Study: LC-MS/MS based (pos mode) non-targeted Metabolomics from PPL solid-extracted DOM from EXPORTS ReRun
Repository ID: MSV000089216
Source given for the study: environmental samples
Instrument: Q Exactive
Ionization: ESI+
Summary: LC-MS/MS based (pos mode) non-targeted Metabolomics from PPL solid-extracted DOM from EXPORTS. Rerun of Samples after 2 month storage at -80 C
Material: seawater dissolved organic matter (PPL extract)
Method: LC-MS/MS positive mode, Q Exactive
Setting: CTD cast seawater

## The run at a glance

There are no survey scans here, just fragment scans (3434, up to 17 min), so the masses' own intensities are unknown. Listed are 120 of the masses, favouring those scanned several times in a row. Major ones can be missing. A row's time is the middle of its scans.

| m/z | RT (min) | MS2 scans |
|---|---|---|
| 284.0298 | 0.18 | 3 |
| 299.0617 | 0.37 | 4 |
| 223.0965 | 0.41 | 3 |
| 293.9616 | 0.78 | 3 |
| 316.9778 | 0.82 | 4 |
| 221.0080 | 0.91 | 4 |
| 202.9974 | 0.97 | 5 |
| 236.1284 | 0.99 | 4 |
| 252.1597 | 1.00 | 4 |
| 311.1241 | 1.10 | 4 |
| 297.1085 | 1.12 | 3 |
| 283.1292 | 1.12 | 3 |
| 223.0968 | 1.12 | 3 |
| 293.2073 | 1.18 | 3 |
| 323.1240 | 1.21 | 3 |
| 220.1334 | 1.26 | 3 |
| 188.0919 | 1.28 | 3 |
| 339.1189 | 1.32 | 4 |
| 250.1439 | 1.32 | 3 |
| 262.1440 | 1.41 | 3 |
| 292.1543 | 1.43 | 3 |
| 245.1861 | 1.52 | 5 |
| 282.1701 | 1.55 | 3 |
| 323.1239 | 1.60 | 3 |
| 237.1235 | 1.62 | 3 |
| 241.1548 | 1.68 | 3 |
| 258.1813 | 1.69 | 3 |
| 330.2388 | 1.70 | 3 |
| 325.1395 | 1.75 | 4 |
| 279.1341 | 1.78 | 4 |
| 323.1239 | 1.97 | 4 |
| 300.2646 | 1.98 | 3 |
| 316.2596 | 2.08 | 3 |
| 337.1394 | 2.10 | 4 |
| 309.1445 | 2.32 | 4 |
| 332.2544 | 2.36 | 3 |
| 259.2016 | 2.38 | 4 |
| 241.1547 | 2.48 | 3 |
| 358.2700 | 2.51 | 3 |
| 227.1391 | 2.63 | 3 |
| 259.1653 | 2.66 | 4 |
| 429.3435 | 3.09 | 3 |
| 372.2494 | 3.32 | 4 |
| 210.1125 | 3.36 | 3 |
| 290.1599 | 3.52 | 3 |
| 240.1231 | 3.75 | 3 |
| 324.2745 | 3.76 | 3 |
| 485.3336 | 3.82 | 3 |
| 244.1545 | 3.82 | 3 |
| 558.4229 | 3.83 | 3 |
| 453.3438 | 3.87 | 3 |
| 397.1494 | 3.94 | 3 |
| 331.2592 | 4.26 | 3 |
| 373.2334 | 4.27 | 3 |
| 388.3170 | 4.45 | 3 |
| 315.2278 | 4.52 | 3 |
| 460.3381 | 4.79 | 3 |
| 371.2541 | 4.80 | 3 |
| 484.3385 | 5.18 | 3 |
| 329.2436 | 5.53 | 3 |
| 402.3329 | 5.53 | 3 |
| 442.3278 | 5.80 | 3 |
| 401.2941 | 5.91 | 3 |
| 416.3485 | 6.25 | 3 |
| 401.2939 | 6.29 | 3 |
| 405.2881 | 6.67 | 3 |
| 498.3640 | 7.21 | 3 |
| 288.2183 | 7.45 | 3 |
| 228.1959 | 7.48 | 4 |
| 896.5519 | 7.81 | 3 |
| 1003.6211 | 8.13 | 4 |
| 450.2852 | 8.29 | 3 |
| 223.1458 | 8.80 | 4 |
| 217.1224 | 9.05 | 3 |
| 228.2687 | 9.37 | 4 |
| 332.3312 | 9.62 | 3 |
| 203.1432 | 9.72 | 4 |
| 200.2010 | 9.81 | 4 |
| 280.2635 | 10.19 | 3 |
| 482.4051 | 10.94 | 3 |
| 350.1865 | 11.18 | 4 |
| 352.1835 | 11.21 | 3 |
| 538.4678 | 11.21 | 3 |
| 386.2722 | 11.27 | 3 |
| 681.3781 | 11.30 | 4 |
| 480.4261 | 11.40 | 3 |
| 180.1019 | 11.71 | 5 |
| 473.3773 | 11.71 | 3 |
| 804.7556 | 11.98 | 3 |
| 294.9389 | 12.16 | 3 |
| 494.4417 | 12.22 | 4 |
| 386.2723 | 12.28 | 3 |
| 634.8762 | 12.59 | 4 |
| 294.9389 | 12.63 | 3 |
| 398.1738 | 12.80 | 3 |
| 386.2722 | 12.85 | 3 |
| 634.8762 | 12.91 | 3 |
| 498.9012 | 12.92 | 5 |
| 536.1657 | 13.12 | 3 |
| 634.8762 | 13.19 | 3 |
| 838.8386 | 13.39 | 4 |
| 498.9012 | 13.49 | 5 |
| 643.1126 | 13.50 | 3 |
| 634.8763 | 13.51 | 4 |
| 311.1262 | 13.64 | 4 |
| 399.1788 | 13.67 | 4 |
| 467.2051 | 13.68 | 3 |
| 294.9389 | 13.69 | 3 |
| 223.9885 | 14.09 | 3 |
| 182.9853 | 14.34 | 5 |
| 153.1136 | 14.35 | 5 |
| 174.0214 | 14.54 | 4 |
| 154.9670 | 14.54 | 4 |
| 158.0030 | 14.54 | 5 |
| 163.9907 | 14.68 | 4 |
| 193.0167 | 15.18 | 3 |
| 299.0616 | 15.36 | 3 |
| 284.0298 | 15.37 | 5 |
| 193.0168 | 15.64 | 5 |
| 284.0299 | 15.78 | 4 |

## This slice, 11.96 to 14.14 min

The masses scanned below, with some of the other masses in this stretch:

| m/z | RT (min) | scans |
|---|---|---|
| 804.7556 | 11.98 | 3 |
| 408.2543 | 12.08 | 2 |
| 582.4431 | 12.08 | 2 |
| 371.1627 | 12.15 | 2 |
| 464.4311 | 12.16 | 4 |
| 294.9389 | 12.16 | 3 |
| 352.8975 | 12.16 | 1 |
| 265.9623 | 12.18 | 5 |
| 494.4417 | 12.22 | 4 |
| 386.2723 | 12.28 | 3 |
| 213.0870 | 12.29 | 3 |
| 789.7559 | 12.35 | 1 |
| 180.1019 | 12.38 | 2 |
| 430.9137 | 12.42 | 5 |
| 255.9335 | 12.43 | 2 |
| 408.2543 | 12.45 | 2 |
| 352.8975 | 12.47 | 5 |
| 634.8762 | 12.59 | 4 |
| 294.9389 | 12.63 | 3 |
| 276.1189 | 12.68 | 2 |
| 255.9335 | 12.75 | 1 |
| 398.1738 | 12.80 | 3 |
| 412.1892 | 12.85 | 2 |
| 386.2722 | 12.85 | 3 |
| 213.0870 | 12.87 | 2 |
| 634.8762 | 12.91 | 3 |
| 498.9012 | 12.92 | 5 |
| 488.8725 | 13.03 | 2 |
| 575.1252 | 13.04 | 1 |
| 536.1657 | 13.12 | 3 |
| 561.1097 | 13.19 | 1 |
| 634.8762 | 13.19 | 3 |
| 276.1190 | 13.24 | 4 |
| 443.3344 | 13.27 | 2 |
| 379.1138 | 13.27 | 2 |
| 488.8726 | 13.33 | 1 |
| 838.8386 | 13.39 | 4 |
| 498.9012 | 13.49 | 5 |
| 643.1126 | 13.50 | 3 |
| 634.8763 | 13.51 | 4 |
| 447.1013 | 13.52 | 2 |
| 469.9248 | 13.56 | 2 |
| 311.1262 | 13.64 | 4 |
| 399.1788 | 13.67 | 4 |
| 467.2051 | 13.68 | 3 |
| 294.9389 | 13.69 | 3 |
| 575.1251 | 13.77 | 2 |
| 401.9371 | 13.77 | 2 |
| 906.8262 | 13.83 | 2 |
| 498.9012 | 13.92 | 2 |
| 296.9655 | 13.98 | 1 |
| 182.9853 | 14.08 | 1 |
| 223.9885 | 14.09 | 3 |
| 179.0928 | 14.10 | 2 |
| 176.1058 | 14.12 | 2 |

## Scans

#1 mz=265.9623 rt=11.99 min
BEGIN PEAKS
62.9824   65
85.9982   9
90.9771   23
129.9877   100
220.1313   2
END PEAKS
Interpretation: Likely inorganic or metal-containing ion. (p = 0.80)

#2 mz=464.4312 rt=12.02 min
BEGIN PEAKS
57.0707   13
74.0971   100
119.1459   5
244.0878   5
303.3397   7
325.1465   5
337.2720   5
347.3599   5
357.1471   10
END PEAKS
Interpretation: The ion is C26H58NO5+. (p = 0.97) Likely class: Organooxygen compounds. A better scan would help confirm this.

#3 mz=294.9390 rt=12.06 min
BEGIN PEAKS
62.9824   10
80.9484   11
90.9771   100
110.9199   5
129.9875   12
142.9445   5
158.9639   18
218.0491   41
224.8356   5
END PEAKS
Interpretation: Likely salt cluster ion. (p = 0.80)

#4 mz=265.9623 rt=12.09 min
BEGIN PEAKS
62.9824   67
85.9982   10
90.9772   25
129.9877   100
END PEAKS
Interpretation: Likely inorganic or metal-containing ion. (p = 0.80)

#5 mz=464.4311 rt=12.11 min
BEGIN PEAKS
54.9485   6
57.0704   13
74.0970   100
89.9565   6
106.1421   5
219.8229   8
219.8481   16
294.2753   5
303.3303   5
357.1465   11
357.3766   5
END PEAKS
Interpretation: The ion is C26H58NO5+. A better scan would help confirm this. (p = 0.97)

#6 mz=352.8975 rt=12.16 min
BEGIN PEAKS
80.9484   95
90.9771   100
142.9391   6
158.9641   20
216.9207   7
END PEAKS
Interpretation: Likely inorganic or metal-containing ion. (p = 0.80)

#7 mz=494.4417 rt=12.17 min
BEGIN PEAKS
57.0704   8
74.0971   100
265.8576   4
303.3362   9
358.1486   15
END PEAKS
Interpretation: Low-mass fragments fit 74.0971 C4H12N+, 57.0704 C4H9+.

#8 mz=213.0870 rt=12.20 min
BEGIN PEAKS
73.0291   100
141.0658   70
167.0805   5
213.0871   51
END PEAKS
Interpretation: Ion C9H13N2O4+, likely [M+H]+ of C9H12N2O4; structure open. (p = 0.84).
Chance of each structure for C9H12N2O4 [M+H]+: 0.15 3-[3-(2-carboxyethyl)imidazol-3-ium-1-yl]propanoic acid, O=C([O-])CC[n+]1ccn(CCC(=O)O)c1; 0.85 none of these

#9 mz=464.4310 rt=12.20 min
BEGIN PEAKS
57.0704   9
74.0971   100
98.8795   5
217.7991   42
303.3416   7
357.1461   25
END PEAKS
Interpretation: Low-mass fragments fit 74.0971 C4H12N+, 57.0704 C4H9+.

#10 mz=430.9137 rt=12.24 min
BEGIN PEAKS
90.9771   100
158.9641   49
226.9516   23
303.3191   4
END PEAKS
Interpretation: Likely salt cluster ion. (p = 0.84)

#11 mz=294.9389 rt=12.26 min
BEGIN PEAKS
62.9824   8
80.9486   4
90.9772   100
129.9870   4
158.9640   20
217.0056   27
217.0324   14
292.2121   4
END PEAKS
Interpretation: Likely salt cluster ion. (p = 0.80)

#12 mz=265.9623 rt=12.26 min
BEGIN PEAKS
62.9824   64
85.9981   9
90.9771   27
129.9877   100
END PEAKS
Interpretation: Likely inorganic or metal-containing ion. (p = 0.80)

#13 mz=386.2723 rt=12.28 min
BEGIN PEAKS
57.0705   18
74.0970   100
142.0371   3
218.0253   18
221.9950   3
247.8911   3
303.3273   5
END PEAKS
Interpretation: Low-mass fragments fit 74.0970 C4H12N+, 57.0705 C4H9+. Tentative formulas, best first: C21H40NO3S+ 0.64. If right, neutral C21H39NO3S, [M+H]+.

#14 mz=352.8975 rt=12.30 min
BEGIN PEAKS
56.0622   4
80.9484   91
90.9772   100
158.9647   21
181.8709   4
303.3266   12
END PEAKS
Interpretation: Likely inorganic or metal-containing ion. (p = 0.80)

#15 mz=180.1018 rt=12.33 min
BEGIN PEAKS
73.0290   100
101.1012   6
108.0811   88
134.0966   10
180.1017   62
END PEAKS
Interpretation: The ion is C10H14NO2+. (p = 1.00).
Chance of each structure for C10H13NO2 [M+H]+: 0.07 3-hydroxy-N-(4-methylphenyl)propanamide, Cc1ccc(NC(=O)CCO)cc1; 0.03 5-(3-hydroxypropionyl)-2,3-dihydro-1H-pyrrolizine, O=C(CCO)c1ccc2n1CCC2; 0.90 none of these

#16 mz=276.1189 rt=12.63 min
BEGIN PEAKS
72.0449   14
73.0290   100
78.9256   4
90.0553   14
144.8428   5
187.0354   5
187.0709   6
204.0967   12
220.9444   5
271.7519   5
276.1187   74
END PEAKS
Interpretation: The ion is C10H18N3O6+. (p = 0.96)

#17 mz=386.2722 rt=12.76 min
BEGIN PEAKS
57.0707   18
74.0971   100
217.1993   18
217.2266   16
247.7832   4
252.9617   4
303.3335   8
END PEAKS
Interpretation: Low-mass fragments fit 74.0971 C4H12N+. Tentative formulas, best first: C21H40NO3S+ 0.49.

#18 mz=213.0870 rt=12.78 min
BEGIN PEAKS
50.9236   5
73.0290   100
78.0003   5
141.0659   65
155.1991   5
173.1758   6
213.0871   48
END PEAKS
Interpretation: Ion C9H13N2O4+, likely [M+H]+ of C9H12N2O4; structure open. (p = 0.92)

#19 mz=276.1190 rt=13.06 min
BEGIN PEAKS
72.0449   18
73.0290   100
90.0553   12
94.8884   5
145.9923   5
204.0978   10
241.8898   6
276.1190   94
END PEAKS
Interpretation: The ion is C10H18N3O6+. (p = 0.96)

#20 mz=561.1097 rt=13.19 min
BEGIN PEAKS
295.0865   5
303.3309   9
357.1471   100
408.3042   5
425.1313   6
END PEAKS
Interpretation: Tentative formulas, best first: C19H27N2NaO14P+ 0.11.

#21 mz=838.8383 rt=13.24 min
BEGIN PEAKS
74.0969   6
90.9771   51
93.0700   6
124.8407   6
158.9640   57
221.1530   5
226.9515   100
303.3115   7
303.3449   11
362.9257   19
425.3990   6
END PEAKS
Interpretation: Low-mass fragments fit 93.0700 C7H9+, 74.0969 C4H12N+.

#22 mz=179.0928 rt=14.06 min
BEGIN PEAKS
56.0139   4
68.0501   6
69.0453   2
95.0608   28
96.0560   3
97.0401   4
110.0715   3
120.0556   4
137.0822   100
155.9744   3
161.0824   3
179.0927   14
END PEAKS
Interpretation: The ion is C8H11N4O+. (p = 1.00)

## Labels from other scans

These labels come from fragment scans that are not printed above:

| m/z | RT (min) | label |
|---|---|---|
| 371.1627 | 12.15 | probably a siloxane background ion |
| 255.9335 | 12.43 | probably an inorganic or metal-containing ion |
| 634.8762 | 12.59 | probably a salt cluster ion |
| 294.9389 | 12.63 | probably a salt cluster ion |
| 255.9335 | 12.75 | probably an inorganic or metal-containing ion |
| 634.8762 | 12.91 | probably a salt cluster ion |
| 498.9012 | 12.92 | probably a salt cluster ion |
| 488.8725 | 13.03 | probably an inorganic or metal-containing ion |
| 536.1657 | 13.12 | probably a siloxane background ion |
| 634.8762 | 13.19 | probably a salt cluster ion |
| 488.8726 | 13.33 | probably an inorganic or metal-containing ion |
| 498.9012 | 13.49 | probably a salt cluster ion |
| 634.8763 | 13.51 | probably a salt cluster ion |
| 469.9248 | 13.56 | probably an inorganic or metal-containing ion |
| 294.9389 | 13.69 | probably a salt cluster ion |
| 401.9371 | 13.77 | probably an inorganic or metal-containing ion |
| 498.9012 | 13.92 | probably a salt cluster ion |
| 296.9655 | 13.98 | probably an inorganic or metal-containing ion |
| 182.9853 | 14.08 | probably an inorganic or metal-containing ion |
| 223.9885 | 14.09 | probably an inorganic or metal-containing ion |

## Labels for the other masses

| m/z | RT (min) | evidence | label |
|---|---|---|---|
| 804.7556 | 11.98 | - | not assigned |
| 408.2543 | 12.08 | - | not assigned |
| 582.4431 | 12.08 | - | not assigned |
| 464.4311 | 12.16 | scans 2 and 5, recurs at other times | probably C26H58NO5+ (perhaps background, or a peak's tail) |
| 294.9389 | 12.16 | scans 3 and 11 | probably a salt cluster ion |
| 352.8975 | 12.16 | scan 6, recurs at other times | probably an inorganic or metal-containing ion (perhaps background, or a peak's tail) |
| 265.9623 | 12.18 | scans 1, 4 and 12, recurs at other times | probably an inorganic or metal-containing ion (perhaps background, or a peak's tail) |
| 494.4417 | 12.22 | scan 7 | not assigned |
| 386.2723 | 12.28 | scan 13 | not assigned |
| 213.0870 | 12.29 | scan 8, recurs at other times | probably C9H12N2O4 [M+H]+ (perhaps background, or a peak's tail) |
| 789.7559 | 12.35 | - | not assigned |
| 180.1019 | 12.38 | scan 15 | C10H14NO2+ |
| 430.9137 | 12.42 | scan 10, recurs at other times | probably a salt cluster ion (perhaps background, or a peak's tail) |
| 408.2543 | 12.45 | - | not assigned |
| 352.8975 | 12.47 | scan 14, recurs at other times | probably an inorganic or metal-containing ion (perhaps background, or a peak's tail) |
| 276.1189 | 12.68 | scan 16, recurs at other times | C10H18N3O6+ (perhaps background, or a peak's tail) |
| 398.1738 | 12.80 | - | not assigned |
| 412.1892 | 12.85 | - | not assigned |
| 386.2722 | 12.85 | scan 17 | not assigned |
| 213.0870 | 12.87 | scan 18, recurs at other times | probably C9H12N2O4 [M+H]+ (perhaps background, or a peak's tail) |
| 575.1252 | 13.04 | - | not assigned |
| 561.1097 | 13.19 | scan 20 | not assigned |
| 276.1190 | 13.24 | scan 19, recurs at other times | C10H18N3O6+ (perhaps background, or a peak's tail) |
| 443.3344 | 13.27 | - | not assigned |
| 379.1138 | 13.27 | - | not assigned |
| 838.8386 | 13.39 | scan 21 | not assigned |
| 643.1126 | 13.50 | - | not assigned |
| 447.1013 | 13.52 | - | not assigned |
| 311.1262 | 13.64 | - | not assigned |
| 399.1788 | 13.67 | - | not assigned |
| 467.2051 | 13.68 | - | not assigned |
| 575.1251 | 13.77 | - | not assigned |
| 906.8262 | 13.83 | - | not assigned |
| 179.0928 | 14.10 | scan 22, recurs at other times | C8H11N4O+ (perhaps background, or a peak's tail) |
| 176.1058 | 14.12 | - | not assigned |